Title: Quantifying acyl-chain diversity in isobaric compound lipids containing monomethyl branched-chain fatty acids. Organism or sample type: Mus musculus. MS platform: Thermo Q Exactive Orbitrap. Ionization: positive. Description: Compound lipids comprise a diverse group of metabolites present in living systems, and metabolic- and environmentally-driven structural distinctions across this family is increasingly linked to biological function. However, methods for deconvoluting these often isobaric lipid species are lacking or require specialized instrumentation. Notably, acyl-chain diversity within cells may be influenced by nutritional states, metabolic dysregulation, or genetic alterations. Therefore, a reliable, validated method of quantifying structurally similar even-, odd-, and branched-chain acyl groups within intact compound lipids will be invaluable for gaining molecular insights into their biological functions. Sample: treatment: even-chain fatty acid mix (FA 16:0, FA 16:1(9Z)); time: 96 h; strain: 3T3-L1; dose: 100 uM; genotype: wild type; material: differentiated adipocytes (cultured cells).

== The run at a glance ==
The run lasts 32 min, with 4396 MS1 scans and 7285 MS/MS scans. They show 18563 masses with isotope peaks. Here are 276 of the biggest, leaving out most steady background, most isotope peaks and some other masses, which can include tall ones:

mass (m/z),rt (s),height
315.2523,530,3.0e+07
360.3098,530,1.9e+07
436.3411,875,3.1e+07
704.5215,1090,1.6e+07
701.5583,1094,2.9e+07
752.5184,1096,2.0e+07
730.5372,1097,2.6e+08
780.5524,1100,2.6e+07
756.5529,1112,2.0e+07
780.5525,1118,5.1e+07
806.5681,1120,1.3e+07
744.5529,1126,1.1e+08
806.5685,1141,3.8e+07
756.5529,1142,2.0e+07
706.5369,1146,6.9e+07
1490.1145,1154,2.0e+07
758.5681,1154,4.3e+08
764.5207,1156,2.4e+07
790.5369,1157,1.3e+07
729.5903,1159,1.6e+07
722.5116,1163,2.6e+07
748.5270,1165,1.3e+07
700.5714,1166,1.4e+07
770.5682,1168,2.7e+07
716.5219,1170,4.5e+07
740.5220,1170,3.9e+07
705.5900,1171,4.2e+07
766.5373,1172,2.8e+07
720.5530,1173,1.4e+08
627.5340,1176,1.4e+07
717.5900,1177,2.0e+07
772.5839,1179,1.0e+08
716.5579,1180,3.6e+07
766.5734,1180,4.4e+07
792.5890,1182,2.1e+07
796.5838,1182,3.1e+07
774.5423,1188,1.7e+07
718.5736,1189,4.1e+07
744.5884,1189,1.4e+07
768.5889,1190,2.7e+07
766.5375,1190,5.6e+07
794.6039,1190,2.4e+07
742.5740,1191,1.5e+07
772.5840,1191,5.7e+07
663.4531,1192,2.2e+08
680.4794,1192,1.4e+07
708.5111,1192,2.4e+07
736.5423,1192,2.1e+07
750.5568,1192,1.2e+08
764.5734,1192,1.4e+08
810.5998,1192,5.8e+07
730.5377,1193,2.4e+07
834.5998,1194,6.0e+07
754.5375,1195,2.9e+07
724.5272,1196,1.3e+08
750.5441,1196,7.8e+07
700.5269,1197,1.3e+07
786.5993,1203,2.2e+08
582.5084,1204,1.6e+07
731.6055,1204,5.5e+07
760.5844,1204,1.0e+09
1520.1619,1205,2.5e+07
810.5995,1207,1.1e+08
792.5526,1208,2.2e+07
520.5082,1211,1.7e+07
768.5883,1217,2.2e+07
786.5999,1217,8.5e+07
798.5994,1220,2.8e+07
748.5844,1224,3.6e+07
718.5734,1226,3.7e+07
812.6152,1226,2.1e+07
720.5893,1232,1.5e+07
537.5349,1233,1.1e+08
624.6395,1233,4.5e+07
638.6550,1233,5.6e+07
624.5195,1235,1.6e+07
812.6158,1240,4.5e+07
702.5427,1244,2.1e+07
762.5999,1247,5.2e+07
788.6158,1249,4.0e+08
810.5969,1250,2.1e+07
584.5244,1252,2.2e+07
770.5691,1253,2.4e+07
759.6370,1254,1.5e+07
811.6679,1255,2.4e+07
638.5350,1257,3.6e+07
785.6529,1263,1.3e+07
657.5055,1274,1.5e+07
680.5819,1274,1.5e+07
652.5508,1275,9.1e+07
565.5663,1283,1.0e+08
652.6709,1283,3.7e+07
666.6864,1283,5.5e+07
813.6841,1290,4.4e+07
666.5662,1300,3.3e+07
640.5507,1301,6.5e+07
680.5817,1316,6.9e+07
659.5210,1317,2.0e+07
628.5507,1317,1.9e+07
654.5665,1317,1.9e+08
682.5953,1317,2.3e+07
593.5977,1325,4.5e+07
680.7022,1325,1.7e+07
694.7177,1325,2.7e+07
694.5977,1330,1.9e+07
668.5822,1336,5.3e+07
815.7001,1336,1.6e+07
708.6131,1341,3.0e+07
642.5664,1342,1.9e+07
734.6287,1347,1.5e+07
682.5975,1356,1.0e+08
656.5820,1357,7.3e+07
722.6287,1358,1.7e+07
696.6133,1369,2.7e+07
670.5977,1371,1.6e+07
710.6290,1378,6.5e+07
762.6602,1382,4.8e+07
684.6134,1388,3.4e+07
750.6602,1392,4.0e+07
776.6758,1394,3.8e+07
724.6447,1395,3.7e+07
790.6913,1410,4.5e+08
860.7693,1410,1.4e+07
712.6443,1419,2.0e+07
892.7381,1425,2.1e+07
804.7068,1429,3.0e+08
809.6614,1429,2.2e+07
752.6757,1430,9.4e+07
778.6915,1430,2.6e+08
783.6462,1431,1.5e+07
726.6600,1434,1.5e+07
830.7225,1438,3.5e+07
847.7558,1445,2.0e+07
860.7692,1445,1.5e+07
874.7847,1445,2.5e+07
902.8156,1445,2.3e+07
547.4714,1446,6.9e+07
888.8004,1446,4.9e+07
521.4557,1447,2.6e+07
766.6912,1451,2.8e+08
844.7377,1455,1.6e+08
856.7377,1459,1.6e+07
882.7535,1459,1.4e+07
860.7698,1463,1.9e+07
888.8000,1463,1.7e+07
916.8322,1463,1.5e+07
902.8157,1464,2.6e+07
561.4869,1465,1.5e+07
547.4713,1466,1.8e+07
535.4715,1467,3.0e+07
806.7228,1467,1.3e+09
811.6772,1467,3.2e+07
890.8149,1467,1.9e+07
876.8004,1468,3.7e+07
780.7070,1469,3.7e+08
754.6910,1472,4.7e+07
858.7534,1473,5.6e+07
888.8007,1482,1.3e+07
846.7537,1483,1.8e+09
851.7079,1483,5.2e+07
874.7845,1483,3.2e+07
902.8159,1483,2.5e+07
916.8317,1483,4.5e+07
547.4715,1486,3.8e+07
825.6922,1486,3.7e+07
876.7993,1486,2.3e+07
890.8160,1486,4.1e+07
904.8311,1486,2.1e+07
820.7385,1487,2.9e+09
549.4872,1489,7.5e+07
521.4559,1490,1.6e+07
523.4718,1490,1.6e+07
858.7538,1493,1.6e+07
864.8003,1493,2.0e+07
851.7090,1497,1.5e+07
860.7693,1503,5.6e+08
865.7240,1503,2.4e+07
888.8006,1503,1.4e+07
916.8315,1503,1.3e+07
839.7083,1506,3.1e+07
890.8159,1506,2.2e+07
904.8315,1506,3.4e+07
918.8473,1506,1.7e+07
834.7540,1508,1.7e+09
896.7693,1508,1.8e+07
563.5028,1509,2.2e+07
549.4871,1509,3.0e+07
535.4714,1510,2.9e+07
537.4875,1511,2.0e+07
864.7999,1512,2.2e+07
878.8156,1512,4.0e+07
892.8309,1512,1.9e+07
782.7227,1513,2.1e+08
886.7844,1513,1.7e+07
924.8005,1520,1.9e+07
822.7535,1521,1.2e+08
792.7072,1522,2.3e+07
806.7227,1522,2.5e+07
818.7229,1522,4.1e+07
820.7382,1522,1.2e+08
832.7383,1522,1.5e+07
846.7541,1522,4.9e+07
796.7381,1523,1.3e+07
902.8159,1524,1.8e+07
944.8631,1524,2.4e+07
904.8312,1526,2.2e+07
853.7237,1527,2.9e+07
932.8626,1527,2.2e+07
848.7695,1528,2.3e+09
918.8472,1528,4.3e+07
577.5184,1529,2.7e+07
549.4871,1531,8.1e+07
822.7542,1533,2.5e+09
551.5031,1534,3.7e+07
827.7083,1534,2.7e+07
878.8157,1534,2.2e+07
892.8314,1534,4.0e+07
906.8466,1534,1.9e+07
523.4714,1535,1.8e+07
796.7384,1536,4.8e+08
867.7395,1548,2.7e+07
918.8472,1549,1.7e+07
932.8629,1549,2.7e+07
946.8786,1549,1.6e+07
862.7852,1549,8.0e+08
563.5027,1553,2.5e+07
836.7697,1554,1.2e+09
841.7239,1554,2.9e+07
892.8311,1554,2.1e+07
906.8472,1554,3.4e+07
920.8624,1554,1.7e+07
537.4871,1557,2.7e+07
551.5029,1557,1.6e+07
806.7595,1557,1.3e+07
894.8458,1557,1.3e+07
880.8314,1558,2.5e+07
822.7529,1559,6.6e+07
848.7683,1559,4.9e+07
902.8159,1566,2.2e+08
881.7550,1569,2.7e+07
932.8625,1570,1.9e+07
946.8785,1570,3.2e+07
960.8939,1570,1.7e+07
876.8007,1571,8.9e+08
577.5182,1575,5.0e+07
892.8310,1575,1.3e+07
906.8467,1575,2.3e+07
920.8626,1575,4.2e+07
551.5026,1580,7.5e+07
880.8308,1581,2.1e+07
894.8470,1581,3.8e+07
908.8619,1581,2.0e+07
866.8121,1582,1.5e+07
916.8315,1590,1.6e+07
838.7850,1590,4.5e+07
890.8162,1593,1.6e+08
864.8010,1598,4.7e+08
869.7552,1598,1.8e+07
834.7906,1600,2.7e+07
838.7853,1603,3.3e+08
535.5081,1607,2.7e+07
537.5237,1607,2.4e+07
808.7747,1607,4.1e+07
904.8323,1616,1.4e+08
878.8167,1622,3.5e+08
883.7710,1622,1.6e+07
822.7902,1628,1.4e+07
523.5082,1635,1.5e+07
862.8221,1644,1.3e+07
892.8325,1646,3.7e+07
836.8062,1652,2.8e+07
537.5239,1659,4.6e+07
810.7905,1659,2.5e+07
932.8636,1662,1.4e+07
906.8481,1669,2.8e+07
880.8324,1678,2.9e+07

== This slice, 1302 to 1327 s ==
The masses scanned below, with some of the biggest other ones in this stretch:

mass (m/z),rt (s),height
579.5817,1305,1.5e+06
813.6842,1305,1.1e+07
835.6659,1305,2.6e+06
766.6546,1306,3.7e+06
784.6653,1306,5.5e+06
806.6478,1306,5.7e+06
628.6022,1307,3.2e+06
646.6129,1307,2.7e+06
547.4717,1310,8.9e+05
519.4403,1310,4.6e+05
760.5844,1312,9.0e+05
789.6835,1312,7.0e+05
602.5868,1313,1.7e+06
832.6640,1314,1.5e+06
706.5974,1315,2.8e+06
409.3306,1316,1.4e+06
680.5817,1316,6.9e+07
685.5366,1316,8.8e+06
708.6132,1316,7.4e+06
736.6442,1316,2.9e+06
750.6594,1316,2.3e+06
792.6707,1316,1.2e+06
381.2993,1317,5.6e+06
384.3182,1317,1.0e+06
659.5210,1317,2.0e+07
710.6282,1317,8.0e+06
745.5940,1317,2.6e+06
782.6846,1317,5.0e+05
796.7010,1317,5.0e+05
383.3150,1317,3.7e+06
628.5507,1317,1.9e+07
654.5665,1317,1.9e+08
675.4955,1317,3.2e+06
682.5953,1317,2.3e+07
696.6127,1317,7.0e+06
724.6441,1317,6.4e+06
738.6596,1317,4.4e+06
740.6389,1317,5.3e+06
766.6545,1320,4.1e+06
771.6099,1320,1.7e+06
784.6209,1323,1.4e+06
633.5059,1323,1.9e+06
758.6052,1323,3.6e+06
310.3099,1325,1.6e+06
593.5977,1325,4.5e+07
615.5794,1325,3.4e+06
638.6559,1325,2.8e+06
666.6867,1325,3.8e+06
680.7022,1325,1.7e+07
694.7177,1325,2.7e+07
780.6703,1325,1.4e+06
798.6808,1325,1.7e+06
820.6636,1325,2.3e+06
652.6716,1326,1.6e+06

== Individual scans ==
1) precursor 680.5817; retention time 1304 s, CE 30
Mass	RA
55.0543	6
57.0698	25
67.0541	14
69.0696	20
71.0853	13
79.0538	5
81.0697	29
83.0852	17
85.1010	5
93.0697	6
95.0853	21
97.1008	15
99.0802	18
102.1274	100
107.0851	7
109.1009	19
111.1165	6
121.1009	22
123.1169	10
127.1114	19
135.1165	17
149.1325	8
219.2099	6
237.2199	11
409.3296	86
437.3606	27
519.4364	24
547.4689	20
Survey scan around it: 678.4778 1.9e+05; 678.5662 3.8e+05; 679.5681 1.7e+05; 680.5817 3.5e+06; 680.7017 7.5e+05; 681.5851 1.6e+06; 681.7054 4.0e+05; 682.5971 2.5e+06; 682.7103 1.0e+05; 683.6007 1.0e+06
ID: Composition C41H78NO6+; not identified further. Class: Glycerolipids.
Peak assignments: 55.0543 = C4H7+; 57.0698 = C4H9+; 67.0541 = C5H7+; 69.0696 = C5H9+; 71.0853 = C5H11+; 79.0538 = C6H7+; 81.0697 = C6H9+; 83.0852 = C6H11+; 85.1010 = C6H13+; 93.0697 = C7H9+; 95.0853 = C7H11+; 97.1008 = C7H13+; 99.0802 = C6H11O+; 107.0851 = C8H11+; 109.1009 = C8H13+; 111.1165 = C8H15+; 121.1009 = C9H13+; 123.1169 = C9H15+; 127.1114 = C8H15O+; 135.1165 = C10H15+; 149.1325 = C11H17+; 219.2099 = C16H27+; 237.2199 = C16H29O+; 409.3296 = C25H45O4+; 437.3606 = C27H49O4+; 547.4689 = C35H63O4+

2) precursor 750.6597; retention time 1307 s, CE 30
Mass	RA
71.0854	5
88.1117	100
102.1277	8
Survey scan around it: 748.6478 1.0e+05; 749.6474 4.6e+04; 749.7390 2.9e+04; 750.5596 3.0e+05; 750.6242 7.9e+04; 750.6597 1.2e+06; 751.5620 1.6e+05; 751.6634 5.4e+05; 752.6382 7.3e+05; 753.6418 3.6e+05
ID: Ion formula probably C46H88NO6+.
Peak assignments: 71.0854 = C5H11+

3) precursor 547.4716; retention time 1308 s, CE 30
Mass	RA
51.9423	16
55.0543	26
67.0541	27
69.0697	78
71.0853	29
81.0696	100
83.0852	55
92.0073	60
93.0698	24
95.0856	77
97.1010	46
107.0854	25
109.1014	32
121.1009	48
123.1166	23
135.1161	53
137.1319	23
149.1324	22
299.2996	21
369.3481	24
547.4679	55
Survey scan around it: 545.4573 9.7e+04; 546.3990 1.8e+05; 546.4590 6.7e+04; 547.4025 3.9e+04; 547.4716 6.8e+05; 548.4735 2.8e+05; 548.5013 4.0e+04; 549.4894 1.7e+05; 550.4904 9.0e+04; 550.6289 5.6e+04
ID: Composition C35H63O4+; not identified further. Class: Glycerolipids.
Peak assignments: 55.0543 = C4H7+; 67.0541 = C5H7+; 69.0697 = C5H9+; 71.0853 = C5H11+; 81.0696 = C6H9+; 83.0852 = C6H11+; 93.0698 = C7H9+; 95.0856 = C7H11+; 97.1010 = C7H13+; 107.0854 = C8H11+; 109.1014 = C8H13+; 121.1009 = C9H13+; 123.1166 = C9H15+; 135.1161 = C10H15+; 137.1319 = C10H17+; 149.1324 = C11H17+; 547.4679 = precursor

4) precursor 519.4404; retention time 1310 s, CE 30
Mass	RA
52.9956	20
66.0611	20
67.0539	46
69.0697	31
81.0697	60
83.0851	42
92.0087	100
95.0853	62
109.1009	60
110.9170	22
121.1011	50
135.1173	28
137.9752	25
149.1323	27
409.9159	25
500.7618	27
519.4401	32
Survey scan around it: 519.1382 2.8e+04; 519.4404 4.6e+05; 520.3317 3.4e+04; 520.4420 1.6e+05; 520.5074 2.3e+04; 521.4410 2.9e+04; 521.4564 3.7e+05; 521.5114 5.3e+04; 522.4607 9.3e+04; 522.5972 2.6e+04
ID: Ion formula probably C33H59O4+.
Peak assignments: 67.0539 = C5H7+; 69.0697 = C5H9+; 81.0697 = C6H9+; 83.0851 = C6H11+; 95.0853 = C7H11+; 109.1009 = C8H13+; 121.1011 = C9H13+; 135.1173 = C10H15+; 149.1323 = C11H17+; 519.4401 = precursor

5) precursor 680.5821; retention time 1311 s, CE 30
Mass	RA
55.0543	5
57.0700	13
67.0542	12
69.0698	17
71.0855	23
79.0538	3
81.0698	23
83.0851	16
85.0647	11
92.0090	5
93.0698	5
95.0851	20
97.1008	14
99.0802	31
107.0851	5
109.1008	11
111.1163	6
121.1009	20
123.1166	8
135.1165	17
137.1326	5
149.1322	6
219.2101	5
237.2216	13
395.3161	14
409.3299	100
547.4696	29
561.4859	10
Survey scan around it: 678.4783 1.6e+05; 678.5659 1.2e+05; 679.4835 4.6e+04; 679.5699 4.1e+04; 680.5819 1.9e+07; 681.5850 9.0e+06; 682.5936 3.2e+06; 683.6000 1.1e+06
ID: Lipid: TG 38:2 (C41H74O6, [M+NH4]+). Sum composition; the individual chains are not resolved.
Peak assignments: 55.0543 = C4H7+; 57.0700 = C4H9+; 67.0542 = C5H7+; 69.0698 = C5H9+; 71.0855 = C5H11+; 81.0698 = C6H9+; 83.0851 = C6H11+; 85.0647 = C5H9O+; 93.0698 = C7H9+; 95.0851 = C7H11+; 97.1008 = C7H13+; 99.0802 = C6H11O+; 107.0851 = C8H11+; 109.1008 = C8H13+; 111.1163 = C8H15+; 121.1009 = C9H13+; 123.1166 = C9H15+; 135.1165 = C10H15+; 137.1326 = C10H17+; 149.1322 = C11H17+; 219.2101 = C16H27+; 237.2216 = C16H29O+; 409.3299 = C25H45O4+; 547.4696 = C35H63O4+; 561.4859 = C36H65O4+

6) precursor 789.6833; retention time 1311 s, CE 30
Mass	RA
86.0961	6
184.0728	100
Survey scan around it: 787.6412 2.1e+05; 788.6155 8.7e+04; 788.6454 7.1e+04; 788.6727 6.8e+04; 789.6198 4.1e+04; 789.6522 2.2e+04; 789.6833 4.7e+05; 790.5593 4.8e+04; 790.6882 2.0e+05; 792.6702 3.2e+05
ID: SM 40:0;O2, C45H93N2O6P, [M+H]+; sphingomyelin by its class-specific fragments. Only the total of carbons and double bonds is known.
Peak assignments: 86.0961 = C5H12N+; 184.0728 = C5H15NO4P+

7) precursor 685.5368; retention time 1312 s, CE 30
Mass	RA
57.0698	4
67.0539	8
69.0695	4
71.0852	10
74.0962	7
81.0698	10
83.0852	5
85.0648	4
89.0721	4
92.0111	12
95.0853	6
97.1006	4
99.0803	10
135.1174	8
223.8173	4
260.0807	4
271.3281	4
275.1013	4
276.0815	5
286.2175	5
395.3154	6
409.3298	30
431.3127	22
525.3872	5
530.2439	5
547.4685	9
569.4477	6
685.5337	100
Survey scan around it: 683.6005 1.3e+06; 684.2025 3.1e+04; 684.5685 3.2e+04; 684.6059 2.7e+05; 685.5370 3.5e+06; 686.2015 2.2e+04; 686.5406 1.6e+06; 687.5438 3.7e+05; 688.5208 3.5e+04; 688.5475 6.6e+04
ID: Comes out with scan 5, and together they fit one molecule, C41H74O6, as [M+NH4]+ there and [M+Na]+ here. So this ion is probably C41H74NaO6+.
Peak assignments: 57.0698 = C4H9+; 67.0539 = C5H7+; 69.0695 = C5H9+; 71.0852 = C5H11+; 81.0698 = C6H9+; 83.0852 = C6H11+; 85.0648 = C5H9O+; 95.0853 = C7H11+; 97.1006 = C7H13+; 99.0803 = C6H11O+; 135.1174 = C10H15+; 395.3154 = C24H43O4+; 409.3298 = C25H45O4+; 431.3127 = C25H44NaO4+; 547.4685 = C33H64NaO4+; 685.5337 = precursor

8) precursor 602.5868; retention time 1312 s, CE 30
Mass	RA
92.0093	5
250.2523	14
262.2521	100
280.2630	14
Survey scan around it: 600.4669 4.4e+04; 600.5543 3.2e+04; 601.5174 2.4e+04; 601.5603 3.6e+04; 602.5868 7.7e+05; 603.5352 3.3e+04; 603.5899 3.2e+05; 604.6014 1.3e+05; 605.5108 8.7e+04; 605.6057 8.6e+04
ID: Composition C40H76NO2+; not identified further. Class: Fatty Acyls.
Peak assignments: 250.2523 = C17H32N+; 262.2521 = C18H32N+; 280.2630 = C18H34NO+

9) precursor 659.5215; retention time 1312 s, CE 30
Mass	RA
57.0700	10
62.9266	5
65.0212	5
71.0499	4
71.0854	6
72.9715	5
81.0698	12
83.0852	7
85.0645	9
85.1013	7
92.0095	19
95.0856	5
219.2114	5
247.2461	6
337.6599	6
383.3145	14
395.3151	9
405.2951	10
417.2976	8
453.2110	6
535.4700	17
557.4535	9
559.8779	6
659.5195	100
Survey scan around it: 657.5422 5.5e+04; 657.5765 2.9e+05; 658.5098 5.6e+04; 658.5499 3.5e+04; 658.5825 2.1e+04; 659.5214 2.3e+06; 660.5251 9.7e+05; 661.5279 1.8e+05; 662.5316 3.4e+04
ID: Ion formula probably C39H72NaO6+.
Peak assignments: 57.0700 = C4H9+; 71.0499 = C4H7O+; 71.0854 = C5H11+; 81.0698 = C6H9+; 83.0852 = C6H11+; 85.0645 = C5H9O+; 85.1013 = C6H13+; 95.0856 = C7H11+; 383.3145 = C23H43O4+; 395.3151 = C24H43O4+; 405.2951 = C23H42NaO4+; 417.2976 = C24H42NaO4+; 659.5195 = precursor

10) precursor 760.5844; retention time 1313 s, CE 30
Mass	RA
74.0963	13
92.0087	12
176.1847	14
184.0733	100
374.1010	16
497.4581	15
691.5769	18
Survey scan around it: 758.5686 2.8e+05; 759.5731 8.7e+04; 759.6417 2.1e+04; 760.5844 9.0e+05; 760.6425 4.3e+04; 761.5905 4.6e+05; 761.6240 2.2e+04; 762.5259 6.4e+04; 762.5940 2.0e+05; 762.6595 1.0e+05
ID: [M+H]+ of PC 34:1, C42H82NO8P (rule-based lipid annotation). Sum composition; the individual chains are not resolved.
Peak assignments: 74.0963 = C4H12N+; 184.0733 = C5H15NO4P+

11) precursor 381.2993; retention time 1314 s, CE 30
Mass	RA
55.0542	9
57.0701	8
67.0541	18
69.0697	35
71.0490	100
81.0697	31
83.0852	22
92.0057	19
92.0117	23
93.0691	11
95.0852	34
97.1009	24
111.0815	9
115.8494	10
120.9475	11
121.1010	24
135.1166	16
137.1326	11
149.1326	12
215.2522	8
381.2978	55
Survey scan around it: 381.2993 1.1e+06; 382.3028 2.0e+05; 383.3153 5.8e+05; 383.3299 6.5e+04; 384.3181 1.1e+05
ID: Composition C23H41O4+; not identified further. Possibly formed in the source.
Peak assignments: 55.0542 = C4H7+; 57.0701 = C4H9+; 67.0541 = C5H7+; 69.0697 = C5H9+; 71.0490 = C4H7O+; 81.0697 = C6H9+; 83.0852 = C6H11+; 93.0691 = C7H9+; 95.0852 = C7H11+; 97.1009 = C7H13+; 121.1010 = C9H13+; 135.1166 = C10H15+; 137.1326 = C10H17+; 149.1326 = C11H17+; 381.2978 = precursor

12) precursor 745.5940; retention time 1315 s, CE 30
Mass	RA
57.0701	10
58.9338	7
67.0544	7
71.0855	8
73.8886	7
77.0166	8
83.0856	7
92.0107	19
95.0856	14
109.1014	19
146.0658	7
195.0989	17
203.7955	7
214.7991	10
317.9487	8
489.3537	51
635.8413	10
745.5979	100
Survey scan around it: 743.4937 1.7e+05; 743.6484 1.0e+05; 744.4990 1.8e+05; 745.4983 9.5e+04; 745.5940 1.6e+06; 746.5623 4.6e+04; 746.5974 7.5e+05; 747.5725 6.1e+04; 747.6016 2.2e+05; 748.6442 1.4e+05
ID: Formula candidates: C44H82NaO7+ 0.49; C41H81N2O9+ 0.15. Low-mass fragments fit 109.1014 C8H13+, 95.0856 C7H11+, 83.0856 C6H11+, 71.0855 C5H11+, 67.0544 C5H7+, 57.0701 C4H9+.

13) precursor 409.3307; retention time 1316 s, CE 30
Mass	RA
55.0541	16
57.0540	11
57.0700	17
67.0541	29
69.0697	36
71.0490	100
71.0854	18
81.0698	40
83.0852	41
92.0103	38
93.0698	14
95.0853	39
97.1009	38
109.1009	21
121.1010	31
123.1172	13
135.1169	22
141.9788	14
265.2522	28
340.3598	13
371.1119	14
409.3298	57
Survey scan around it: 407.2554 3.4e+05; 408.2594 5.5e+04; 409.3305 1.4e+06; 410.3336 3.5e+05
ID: Comes out with scan 5, which has this ion among its fragments, so it may be a piece formed before the scan. From this scan alone: Composition C25H45O4+; not identified further. Possibly formed in the source.
Peak assignments: 55.0541 = C4H7+; 57.0700 = C4H9+; 67.0541 = C5H7+; 69.0697 = C5H9+; 71.0490 = C4H7O+; 71.0854 = C5H11+; 81.0698 = C6H9+; 83.0852 = C6H11+; 93.0698 = C7H9+; 95.0853 = C7H11+; 97.1009 = C7H13+; 109.1009 = C8H13+; 121.1010 = C9H13+; 123.1172 = C9H15+; 135.1169 = C10H15+; 265.2522 = C18H33O+; 409.3298 = precursor

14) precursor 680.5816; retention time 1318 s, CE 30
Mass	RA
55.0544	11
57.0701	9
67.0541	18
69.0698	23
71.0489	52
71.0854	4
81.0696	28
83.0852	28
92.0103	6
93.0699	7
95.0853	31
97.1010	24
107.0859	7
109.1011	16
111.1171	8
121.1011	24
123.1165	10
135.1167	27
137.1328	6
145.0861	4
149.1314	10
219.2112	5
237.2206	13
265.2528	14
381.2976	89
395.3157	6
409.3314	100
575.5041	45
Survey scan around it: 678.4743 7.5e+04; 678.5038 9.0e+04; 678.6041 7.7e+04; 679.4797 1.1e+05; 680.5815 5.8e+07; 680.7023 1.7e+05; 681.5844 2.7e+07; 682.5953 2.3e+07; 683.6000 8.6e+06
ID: Composition C41H78NO6+; not identified further. Class: Glycerolipids.
Peak assignments: 55.0544 = C4H7+; 57.0701 = C4H9+; 67.0541 = C5H7+; 69.0698 = C5H9+; 71.0489 = C4H7O+; 71.0854 = C5H11+; 81.0696 = C6H9+; 83.0852 = C6H11+; 93.0699 = C7H9+; 95.0853 = C7H11+; 97.1010 = C7H13+; 107.0859 = C8H11+; 109.1011 = C8H13+; 111.1171 = C8H15+; 121.1011 = C9H13+; 123.1165 = C9H15+; 135.1167 = C10H15+; 137.1328 = C10H17+; 145.0861 = C7H13O3+; 149.1314 = C11H17+; 219.2112 = C16H27+; 237.2206 = C16H29O+; 265.2528 = C18H33O+; 381.2976 = C23H41O4+; 395.3157 = C24H43O4+; 409.3314 = C25H45O4+; 575.5041 = C40H65NO+•

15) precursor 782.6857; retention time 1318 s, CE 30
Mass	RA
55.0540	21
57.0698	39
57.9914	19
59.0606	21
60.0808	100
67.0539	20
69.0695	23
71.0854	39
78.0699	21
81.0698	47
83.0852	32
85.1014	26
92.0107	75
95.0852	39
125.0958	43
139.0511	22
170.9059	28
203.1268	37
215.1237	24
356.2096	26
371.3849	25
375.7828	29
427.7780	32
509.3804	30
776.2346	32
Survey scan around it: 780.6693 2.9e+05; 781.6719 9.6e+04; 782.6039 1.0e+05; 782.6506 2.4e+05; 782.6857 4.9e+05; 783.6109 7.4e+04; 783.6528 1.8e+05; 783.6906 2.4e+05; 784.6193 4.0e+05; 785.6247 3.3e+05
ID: Low-mass fragments fit 125.0958 C8H13O+, 95.0852 C7H11+, 85.1014 C6H13+, 83.0852 C6H11+, 81.0698 C6H9+, 71.0854 C5H11+, 69.0695 C5H9+, 67.0539 C5H7+, 60.0808 C3H10N+, 59.0606 C2H7N2+, 57.0698 C4H9+, 55.0540 C4H7+.

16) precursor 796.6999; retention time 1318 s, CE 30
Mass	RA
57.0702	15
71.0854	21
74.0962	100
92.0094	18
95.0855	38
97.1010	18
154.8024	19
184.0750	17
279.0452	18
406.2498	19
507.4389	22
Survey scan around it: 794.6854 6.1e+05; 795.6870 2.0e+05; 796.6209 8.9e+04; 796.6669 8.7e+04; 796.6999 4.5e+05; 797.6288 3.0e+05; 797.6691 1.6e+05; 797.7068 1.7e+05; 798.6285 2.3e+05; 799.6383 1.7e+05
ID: Low-mass fragments fit 97.1010 C7H13+, 95.0855 C7H11+, 74.0962 C4H12N+, 71.0854 C5H11+, 57.0702 C4H9+.

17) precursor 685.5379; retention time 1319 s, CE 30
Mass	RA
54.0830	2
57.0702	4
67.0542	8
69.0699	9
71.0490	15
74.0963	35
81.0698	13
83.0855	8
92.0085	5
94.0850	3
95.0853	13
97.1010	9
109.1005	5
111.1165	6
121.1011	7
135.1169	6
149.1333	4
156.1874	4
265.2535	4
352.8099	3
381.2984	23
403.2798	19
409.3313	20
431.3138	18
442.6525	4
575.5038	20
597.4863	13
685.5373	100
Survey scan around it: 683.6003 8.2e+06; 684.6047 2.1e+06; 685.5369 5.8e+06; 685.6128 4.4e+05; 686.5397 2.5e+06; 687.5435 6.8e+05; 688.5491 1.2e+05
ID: Appears at about the same time as scan 5, and together they fit one molecule, C41H74O6, as [M+NH4]+ there and [M+Na]+ here. The ion is then C41H74NaO6+.
Peak assignments: 57.0702 = C4H9+; 67.0542 = C5H7+; 69.0699 = C5H9+; 71.0490 = C4H7O+; 81.0698 = C6H9+; 83.0855 = C6H11+; 95.0853 = C7H11+; 97.1010 = C7H13+; 109.1005 = C8H13+; 111.1165 = C8H15+; 121.1011 = C9H13+; 135.1169 = C10H15+; 381.2984 = C23H41O4+; 403.2798 = C23H40NaO4+; 409.3313 = C25H45O4+; 431.3138 = C27H43O4+; 575.5038 = C37H67O4+; 597.4863 = C39H65O4+; 685.5373 = precursor

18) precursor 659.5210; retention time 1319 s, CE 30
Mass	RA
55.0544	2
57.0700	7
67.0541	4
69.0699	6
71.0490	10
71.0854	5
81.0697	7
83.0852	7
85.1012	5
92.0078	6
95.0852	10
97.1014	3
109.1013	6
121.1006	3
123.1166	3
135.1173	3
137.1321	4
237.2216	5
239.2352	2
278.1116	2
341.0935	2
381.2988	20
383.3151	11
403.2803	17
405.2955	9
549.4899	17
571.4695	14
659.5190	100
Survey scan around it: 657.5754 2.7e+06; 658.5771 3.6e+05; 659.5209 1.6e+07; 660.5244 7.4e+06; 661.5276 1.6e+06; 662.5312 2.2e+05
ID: Ion formula probably C39H72NaO6+.
Peak assignments: 55.0544 = C4H7+; 57.0700 = C4H9+; 67.0541 = C5H7+; 69.0699 = C5H9+; 71.0490 = C4H7O+; 71.0854 = C5H11+; 81.0697 = C6H9+; 83.0852 = C6H11+; 85.1012 = C6H13+; 95.0852 = C7H11+; 97.1014 = C7H13+; 109.1013 = C8H13+; 121.1006 = C9H13+; 123.1166 = C9H15+; 135.1173 = C10H15+; 137.1321 = C10H17+; 237.2216 = C16H29O+; 381.2988 = C23H41O4+; 383.3151 = C23H43O4+; 403.2803 = C23H40NaO4+; 405.2955 = C23H42NaO4+; 659.5190 = precursor

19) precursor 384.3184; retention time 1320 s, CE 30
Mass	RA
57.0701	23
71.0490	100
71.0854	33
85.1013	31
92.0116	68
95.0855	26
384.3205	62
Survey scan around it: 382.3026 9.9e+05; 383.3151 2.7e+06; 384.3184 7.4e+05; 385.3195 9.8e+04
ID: Ion formula probably C23H43O4+. What was isolated is the M+1 isotope of that ion.

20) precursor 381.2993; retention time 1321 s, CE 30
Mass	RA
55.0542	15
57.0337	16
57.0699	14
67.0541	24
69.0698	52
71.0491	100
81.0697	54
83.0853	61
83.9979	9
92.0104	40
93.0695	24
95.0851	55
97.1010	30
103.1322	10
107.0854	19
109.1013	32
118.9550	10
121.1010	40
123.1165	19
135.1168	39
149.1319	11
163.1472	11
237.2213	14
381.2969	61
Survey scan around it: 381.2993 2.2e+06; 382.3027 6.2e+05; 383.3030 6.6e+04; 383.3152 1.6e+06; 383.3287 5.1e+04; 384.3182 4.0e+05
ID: Elutes with scan 18, whose fragments include this mass, so it may be a piece formed before the scan. Going by this scan only: Composition C23H41O4+; not identified further. Possibly formed in the source.
Peak assignments: 55.0542 = C4H7+; 57.0337 = C3H5O+; 57.0699 = C4H9+; 67.0541 = C5H7+; 69.0698 = C5H9+; 71.0491 = C4H7O+; 81.0697 = C6H9+; 83.0853 = C6H11+; 93.0695 = C7H9+; 95.0851 = C7H11+; 97.1010 = C7H13+; 107.0854 = C8H11+; 109.1013 = C8H13+; 121.1010 = C9H13+; 123.1165 = C9H15+; 135.1168 = C10H15+; 149.1319 = C11H17+; 163.1472 = C12H19+; 237.2213 = C16H29O+; 381.2969 = precursor

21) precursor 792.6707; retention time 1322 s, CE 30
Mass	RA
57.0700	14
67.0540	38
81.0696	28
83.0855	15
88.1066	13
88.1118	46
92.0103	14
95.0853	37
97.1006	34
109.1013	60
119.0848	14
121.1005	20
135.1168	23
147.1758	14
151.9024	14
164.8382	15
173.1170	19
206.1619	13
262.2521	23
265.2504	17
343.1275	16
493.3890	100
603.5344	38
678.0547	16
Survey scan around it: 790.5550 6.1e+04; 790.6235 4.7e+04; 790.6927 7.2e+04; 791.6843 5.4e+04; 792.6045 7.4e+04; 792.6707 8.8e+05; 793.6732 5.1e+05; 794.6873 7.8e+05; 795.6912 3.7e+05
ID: Composition C48H90NO7+; not identified further. Class: Glycerolipids.
Peak assignments: 57.0700 = C4H9+; 67.0540 = C5H7+; 81.0696 = C6H9+; 83.0855 = C6H11+; 95.0853 = C7H11+; 97.1006 = C7H13+; 109.1013 = C8H13+; 119.0848 = C9H11+; 121.1005 = C9H13+; 135.1168 = C10H15+; 173.1170 = C9H17O3+; 262.2521 = C18H32N+; 493.3890 = C30H53O5+; 603.5344 = C39H71O4+

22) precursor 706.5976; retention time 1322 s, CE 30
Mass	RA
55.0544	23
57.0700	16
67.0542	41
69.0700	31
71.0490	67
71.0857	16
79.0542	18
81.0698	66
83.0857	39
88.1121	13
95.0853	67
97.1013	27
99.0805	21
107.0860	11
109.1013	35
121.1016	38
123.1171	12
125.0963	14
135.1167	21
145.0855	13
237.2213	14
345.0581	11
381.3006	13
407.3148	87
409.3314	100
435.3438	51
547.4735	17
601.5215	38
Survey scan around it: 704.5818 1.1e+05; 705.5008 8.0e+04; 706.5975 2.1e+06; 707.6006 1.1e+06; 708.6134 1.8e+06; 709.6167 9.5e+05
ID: Composition C43H80NO6+; not identified further. Class: Glycerolipids.
Peak assignments: 55.0544 = C4H7+; 57.0700 = C4H9+; 67.0542 = C5H7+; 69.0700 = C5H9+; 71.0490 = C4H7O+; 71.0857 = C5H11+; 79.0542 = C6H7+; 81.0698 = C6H9+; 83.0857 = C6H11+; 95.0853 = C7H11+; 97.1013 = C7H13+; 99.0805 = C6H11O+; 107.0860 = C8H11+; 109.1013 = C8H13+; 121.1016 = C9H13+; 123.1171 = C9H15+; 125.0963 = C8H13O+; 135.1167 = C10H15+; 145.0855 = C7H13O3+; 237.2213 = C16H29O+; 381.3006 = C26H39NO+•; 407.3148 = C25H43O4+; 409.3314 = C25H45O4+; 601.5215 = C42H67NO+•

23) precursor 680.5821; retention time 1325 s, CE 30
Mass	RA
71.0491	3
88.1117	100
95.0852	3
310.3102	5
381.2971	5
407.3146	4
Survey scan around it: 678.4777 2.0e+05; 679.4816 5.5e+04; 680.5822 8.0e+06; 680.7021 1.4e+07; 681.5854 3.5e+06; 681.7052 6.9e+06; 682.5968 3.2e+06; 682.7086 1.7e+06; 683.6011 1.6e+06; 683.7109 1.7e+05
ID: Composition C41H78NO6+; not identified further. Class: Glycerolipids.
Peak assignments: 310.3102 = C20H40NO+

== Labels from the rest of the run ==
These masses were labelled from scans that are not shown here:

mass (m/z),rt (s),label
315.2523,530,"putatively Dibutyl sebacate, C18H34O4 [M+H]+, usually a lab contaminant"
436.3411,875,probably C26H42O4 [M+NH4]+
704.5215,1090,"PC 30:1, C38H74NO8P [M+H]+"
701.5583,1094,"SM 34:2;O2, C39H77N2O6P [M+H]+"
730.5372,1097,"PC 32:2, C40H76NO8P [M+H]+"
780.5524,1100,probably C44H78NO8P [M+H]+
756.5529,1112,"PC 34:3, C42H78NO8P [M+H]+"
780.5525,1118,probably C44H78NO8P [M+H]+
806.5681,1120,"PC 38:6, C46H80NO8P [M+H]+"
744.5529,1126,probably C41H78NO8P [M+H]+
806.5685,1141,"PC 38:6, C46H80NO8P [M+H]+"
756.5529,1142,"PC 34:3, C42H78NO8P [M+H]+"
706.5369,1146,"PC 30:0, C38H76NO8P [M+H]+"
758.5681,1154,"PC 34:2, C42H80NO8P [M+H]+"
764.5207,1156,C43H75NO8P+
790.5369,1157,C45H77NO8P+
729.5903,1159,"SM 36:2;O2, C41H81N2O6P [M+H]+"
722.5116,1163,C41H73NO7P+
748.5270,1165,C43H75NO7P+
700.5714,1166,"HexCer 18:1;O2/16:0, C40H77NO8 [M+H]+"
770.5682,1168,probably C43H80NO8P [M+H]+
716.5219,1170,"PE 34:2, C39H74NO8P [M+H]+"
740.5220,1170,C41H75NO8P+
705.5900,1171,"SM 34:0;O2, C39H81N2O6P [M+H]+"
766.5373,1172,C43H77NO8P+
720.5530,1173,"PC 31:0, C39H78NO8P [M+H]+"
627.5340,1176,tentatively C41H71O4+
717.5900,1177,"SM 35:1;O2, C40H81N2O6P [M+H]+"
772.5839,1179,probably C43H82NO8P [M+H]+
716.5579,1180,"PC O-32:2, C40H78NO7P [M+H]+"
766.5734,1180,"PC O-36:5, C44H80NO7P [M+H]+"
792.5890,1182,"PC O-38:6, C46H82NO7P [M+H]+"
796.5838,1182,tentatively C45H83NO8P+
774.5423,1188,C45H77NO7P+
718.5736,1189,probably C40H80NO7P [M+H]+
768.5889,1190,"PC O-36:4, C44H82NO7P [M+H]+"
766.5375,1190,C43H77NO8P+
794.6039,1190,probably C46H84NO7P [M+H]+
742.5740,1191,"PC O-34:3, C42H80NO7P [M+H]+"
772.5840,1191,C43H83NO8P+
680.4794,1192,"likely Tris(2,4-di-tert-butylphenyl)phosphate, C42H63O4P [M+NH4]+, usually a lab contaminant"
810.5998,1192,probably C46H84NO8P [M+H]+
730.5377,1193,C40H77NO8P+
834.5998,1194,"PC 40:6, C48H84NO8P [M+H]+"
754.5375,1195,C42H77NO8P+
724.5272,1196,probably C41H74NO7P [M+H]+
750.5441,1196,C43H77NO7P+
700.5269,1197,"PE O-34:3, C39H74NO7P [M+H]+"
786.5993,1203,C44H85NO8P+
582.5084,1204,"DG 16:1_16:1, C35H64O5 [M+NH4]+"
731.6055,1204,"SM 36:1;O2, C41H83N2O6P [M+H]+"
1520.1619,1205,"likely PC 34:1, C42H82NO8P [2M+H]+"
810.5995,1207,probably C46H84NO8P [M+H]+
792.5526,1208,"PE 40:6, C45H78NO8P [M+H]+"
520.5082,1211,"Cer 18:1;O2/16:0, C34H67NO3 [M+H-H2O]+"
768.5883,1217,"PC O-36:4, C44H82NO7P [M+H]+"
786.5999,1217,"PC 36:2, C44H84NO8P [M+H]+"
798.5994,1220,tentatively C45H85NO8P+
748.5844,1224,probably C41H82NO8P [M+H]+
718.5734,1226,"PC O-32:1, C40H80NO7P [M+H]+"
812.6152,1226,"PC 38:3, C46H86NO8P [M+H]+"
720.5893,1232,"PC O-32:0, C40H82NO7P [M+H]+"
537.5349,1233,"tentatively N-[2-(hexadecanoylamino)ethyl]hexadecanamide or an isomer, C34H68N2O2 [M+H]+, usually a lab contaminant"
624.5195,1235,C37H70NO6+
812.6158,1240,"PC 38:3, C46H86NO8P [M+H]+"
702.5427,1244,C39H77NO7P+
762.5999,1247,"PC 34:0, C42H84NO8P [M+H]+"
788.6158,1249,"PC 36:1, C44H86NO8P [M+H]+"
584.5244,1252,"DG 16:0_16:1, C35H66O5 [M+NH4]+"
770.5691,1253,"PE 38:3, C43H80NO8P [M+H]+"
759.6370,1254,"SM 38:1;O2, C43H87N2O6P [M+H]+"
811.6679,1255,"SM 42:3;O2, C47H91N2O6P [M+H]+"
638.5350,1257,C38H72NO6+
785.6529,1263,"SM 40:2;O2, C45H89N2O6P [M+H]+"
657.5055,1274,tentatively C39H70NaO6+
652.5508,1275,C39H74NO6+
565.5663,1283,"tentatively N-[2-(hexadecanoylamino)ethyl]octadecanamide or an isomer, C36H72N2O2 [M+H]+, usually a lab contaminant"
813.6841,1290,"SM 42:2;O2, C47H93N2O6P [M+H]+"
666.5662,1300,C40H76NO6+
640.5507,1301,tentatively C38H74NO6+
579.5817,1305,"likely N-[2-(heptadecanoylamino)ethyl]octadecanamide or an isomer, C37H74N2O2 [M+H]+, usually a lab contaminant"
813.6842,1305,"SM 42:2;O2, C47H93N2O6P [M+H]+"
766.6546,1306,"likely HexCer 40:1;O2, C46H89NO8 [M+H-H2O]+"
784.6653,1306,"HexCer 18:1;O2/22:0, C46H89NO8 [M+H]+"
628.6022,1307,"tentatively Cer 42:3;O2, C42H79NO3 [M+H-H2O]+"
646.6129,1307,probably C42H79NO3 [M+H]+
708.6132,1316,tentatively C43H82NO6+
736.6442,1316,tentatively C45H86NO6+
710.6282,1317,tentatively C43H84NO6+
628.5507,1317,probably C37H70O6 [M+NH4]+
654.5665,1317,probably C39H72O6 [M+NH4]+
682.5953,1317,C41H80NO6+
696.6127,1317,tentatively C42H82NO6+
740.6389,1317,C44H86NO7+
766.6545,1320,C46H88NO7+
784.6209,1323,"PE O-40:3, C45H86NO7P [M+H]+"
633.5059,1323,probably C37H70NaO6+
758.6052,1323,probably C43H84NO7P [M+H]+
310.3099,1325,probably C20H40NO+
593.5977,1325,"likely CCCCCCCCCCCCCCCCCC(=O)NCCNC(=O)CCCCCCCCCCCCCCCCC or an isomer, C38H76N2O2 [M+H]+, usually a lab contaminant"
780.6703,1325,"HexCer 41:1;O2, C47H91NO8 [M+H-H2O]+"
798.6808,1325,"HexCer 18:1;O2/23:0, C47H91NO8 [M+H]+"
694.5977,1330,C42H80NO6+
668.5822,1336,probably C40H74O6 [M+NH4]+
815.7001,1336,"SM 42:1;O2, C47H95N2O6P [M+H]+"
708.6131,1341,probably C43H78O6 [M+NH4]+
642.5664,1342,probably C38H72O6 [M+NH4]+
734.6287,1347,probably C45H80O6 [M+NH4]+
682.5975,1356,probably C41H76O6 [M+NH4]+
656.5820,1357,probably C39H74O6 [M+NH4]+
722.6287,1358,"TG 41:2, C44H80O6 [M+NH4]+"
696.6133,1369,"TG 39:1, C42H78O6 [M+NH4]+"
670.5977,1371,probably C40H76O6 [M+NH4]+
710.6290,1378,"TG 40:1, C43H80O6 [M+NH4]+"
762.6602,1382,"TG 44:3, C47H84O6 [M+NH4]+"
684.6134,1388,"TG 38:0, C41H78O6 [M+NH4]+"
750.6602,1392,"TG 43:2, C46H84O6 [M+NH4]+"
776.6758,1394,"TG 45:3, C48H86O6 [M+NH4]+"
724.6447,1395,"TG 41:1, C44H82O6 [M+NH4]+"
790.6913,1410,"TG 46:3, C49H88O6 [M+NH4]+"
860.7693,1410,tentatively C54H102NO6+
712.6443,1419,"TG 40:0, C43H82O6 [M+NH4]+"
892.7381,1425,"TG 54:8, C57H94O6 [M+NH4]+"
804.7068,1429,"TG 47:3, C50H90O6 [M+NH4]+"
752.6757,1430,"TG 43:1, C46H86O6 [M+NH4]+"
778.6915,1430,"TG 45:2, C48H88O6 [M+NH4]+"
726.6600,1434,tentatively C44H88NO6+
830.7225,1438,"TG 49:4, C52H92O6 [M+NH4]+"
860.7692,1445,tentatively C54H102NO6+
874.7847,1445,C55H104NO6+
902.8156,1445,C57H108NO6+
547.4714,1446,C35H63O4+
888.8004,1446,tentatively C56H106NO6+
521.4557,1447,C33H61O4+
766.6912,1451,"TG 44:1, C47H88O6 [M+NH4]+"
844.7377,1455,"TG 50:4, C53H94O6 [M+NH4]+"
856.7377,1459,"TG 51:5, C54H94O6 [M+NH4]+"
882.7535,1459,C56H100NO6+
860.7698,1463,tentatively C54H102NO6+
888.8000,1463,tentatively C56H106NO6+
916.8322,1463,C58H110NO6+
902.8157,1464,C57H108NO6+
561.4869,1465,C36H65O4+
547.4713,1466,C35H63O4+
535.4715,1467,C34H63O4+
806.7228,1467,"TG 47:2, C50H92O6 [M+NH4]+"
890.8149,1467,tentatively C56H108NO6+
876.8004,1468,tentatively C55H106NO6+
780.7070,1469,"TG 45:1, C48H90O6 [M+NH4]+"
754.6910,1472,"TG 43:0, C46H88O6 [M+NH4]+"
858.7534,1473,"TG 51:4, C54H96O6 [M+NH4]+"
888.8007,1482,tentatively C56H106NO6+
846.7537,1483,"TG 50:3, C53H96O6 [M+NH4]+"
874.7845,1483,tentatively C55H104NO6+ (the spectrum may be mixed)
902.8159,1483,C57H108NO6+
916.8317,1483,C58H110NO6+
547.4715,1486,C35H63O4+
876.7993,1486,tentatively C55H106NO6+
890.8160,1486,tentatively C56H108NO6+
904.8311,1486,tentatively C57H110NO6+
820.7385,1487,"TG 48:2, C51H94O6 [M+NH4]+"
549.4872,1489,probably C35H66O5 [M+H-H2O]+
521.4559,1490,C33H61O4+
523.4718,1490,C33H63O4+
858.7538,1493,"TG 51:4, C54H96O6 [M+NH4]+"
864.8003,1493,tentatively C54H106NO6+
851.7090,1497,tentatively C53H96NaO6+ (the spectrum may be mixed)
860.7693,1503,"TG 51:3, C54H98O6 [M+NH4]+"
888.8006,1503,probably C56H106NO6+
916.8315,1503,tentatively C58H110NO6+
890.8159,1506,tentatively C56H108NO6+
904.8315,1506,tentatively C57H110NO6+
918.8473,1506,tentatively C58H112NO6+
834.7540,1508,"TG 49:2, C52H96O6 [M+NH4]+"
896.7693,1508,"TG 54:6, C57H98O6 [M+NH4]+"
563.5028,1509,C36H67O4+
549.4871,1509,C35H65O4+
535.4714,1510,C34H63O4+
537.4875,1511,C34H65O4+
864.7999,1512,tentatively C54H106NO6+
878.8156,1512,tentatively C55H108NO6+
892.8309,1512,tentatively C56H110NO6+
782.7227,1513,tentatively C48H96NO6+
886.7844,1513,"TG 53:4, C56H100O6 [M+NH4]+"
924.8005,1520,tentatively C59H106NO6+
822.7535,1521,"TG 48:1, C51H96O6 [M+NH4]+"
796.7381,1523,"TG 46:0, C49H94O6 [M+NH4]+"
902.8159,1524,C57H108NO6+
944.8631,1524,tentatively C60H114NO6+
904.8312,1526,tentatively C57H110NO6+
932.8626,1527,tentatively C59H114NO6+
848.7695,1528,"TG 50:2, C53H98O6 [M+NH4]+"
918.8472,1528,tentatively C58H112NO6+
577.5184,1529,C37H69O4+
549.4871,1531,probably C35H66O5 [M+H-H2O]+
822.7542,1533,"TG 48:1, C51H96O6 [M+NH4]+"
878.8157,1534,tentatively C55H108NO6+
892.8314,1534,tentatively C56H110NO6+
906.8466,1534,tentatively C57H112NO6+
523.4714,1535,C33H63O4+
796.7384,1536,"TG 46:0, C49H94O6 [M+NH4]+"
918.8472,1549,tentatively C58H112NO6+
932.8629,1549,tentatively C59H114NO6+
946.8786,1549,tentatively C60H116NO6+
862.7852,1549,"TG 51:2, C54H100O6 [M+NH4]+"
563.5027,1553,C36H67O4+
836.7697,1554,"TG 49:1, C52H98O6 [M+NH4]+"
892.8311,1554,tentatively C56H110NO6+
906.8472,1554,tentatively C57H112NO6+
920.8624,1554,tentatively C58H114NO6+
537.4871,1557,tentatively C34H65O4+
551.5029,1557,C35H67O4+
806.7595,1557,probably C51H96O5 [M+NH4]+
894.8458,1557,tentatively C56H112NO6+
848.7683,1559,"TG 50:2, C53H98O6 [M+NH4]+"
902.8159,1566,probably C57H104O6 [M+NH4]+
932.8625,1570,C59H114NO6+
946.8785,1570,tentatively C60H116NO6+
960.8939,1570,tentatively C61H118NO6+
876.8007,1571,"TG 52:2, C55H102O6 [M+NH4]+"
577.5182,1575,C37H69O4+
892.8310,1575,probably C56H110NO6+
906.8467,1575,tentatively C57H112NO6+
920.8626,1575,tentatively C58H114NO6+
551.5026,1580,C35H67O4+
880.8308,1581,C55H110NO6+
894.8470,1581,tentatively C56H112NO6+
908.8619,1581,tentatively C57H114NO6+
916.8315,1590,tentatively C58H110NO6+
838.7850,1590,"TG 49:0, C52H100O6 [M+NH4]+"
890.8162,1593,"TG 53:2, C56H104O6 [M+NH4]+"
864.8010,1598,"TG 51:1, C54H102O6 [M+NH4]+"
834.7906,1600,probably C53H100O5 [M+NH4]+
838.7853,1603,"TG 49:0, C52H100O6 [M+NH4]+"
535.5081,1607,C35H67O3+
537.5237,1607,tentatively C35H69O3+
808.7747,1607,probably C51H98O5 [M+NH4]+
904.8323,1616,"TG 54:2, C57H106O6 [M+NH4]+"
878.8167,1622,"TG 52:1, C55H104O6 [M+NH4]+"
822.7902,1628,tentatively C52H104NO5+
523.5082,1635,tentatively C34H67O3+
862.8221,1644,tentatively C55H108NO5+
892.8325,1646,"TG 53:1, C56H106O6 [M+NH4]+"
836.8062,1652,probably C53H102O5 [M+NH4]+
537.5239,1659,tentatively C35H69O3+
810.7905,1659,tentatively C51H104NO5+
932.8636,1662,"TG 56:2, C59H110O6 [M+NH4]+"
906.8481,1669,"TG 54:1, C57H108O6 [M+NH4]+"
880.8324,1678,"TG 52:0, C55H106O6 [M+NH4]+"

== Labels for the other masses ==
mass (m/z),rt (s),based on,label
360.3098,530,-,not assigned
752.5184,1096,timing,probably [M+Na]+ of the molecule that gives 730.5372 (PC 32:2)
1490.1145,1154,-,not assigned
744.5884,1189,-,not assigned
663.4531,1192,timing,"probably [M+H]+ of the molecule that gives 680.4794 (likely Tris(2,4-di-tert-butylphenyl)phosphate), usually a lab contaminant"
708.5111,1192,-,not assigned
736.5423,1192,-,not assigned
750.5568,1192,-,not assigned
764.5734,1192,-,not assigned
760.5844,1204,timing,probably [M+H]+ of the molecule that gives 1520.1619 (likely PC 34:1)
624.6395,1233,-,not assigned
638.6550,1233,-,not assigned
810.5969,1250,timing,probably [M+Na]+ of the molecule that gives 788.6158 (PC 36:1)
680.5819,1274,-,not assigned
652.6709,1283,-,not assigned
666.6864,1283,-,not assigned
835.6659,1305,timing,probably [M+Na]+ of the molecule that gives 813.6842 (SM 42:2;O2)
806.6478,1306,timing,probably [M+Na]+ of the molecule that gives 784.6653 (HexCer 18:1;O2/22:0)
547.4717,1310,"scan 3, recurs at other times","C35H63O4+ (perhaps background, or a peak's tail)"
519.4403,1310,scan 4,tentatively C33H59O4+
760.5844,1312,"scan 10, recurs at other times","PC 34:1, C42H82NO8P [M+H]+ (perhaps background, or a peak's tail)"
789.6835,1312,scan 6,"SM 40:0;O2, C45H93N2O6P [M+H]+"
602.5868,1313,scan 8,C40H76NO2+
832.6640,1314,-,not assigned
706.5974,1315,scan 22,C43H80NO6+
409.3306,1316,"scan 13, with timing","C25H45O4+, probably an in-source fragment of the molecule that gives 680.5817 (TG 38:2)"
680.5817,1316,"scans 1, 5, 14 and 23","TG 38:2, C41H74O6 [M+NH4]+"
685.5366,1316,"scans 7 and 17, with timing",probably [M+Na]+ of the molecule that gives 680.5817 (TG 38:2)
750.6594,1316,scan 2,tentatively C46H88NO6+
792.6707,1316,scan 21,C48H90NO7+
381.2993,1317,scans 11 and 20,C23H41O4+
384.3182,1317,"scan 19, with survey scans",probably an isotope peak of 383.3150
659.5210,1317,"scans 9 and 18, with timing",probably [M+Na]+ of the molecule that gives 654.5665 (C39H72O6)
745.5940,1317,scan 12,not assigned
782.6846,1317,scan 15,not assigned
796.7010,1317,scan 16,not assigned
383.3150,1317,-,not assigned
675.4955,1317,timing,probably [M+K]+ of the molecule that gives 654.5665 (C39H72O6)
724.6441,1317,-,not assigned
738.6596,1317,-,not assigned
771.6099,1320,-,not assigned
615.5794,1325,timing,"probably [M+Na]+ of the molecule that gives 593.5977 (C38H76N2O2), usually a lab contaminant"
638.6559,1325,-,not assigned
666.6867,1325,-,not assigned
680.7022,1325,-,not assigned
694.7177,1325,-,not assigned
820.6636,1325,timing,probably [M+Na]+ of the molecule that gives 798.6808 (HexCer 18:1;O2/23:0)
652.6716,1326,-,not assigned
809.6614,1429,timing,probably [M+Na]+ of the molecule that gives 804.7068 (TG 47:3)
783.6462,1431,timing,probably [M+Na]+ of the molecule that gives 778.6915 (TG 45:2)
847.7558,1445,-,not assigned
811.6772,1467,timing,probably [M+Na]+ of the molecule that gives 806.7228 (TG 47:2)
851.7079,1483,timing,probably [M+Na]+ of the molecule that gives 846.7537 (TG 50:3)
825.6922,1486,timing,probably [M+Na]+ of the molecule that gives 820.7385 (TG 48:2)
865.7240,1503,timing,probably [M+Na]+ of the molecule that gives 860.7693 (TG 51:3)
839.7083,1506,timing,probably [M+Na]+ of the molecule that gives 834.7540 (TG 49:2)
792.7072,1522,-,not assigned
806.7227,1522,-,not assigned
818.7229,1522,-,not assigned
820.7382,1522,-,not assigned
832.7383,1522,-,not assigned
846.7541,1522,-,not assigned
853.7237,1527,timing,probably [M+Na]+ of the molecule that gives 848.7695 (TG 50:2)
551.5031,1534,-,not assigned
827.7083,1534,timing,probably [M+Na]+ of the molecule that gives 822.7542 (TG 48:1)
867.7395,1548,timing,probably [M+Na]+ of the molecule that gives 862.7852 (TG 51:2)
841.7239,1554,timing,probably [M+Na]+ of the molecule that gives 836.7697 (TG 49:1)
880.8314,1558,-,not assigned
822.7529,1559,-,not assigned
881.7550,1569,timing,probably [M+Na]+ of the molecule that gives 876.8007 (TG 52:2)
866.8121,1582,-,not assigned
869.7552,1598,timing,probably [M+Na]+ of the molecule that gives 864.8010 (TG 51:1)
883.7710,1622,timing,probably [M+Na]+ of the molecule that gives 878.8167 (TG 52:1)

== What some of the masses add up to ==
- At 1097 s, 2 masses probably come from one molecule, PC 32:2 (C40H76NO8P): 730.5372 [M+H]+ and 752.5184 [M+Na]+.
- At 1192 s, 2 masses probably come from one molecule, likely Tris(2,4-di-tert-butylphenyl)phosphate (C42H63O4P), usually a lab contaminant: 680.4794 [M+NH4]+ and 663.4531 [M+H]+.
- At 1205 s, 2 masses probably come from one molecule, likely PC 34:1 (C42H82NO8P): 1520.1619 [2M+H]+ and 760.5844 [M+H]+.
- At 1249 s, 2 masses probably come from one molecule, PC 36:1 (C44H86NO8P): 788.6158 [M+H]+ and 810.5969 [M+Na]+.
- At 1305 s, 2 masses probably come from one molecule, SM 42:2;O2 (C47H93N2O6P): 813.6842 [M+H]+ and 835.6659 [M+Na]+.
- At 1306 s, 2 masses probably come from one molecule, HexCer 18:1;O2/22:0 (C46H89NO8): 784.6653 [M+H]+ and 806.6478 [M+Na]+.
- At 1316 s, 3 masses probably come from one molecule, TG 38:2 (C41H74O6): 680.5817 [M+NH4]+, 685.5366 [M+Na]+ and 409.3306 fragment.
- At 1317 s, 3 masses probably come from one molecule, C39H72O6: 654.5665 [M+NH4]+, 659.5210 [M+Na]+ and 675.4955 [M+K]+.
- At 1325 s, 2 masses probably come from one molecule, likely CCCCCCCCCCCCCCCCCC(=O)NCCNC(=O)CCCCCCCCCCCCCCCCC or an isomer (C38H76N2O2), usually a lab contaminant: 593.5977 [M+H]+ and 615.5794 [M+Na]+.
- At 1325 s, 2 masses probably come from one molecule, HexCer 18:1;O2/23:0 (C47H91NO8): 798.6808 [M+H]+ and 820.6636 [M+Na]+.
- At 1429 s, 2 masses probably come from one molecule, TG 47:3 (C50H90O6): 804.7068 [M+NH4]+ and 809.6614 [M+Na]+.
- At 1430 s, 2 masses probably come from one molecule, TG 45:2 (C48H88O6): 778.6915 [M+NH4]+ and 783.6462 [M+Na]+.
- At 1467 s, 2 masses probably come from one molecule, TG 47:2 (C50H92O6): 806.7228 [M+NH4]+ and 811.6772 [M+Na]+.
- At 1483 s, 2 masses probably come from one molecule, TG 50:3 (C53H96O6): 846.7537 [M+NH4]+ and 851.7079 [M+Na]+.
- At 1487 s, 2 masses probably come from one molecule, TG 48:2 (C51H94O6): 820.7385 [M+NH4]+ and 825.6922 [M+Na]+.
- At 1503 s, 2 masses probably come from one molecule, TG 51:3 (C54H98O6): 860.7693 [M+NH4]+ and 865.7240 [M+Na]+.
- At 1508 s, 2 masses probably come from one molecule, TG 49:2 (C52H96O6): 834.7540 [M+NH4]+ and 839.7083 [M+Na]+.
- At 1528 s, 2 masses probably come from one molecule, TG 50:2 (C53H98O6): 848.7695 [M+NH4]+ and 853.7237 [M+Na]+.
- At 1533 s, 2 masses probably come from one molecule, TG 48:1 (C51H96O6): 822.7542 [M+NH4]+ and 827.7083 [M+Na]+.
- At 1549 s, 2 masses probably come from one molecule, TG 51:2 (C54H100O6): 862.7852 [M+NH4]+ and 867.7395 [M+Na]+.
- At 1554 s, 2 masses probably come from one molecule, TG 49:1 (C52H98O6): 836.7697 [M+NH4]+ and 841.7239 [M+Na]+.
- At 1571 s, 2 masses probably come from one molecule, TG 52:2 (C55H102O6): 876.8007 [M+NH4]+ and 881.7550 [M+Na]+.
- At 1598 s, 2 masses probably come from one molecule, TG 51:1 (C54H102O6): 864.8010 [M+NH4]+ and 869.7552 [M+Na]+.
- At 1622 s, 2 masses probably come from one molecule, TG 52:1 (C55H104O6): 878.8167 [M+NH4]+ and 883.7710 [M+Na]+.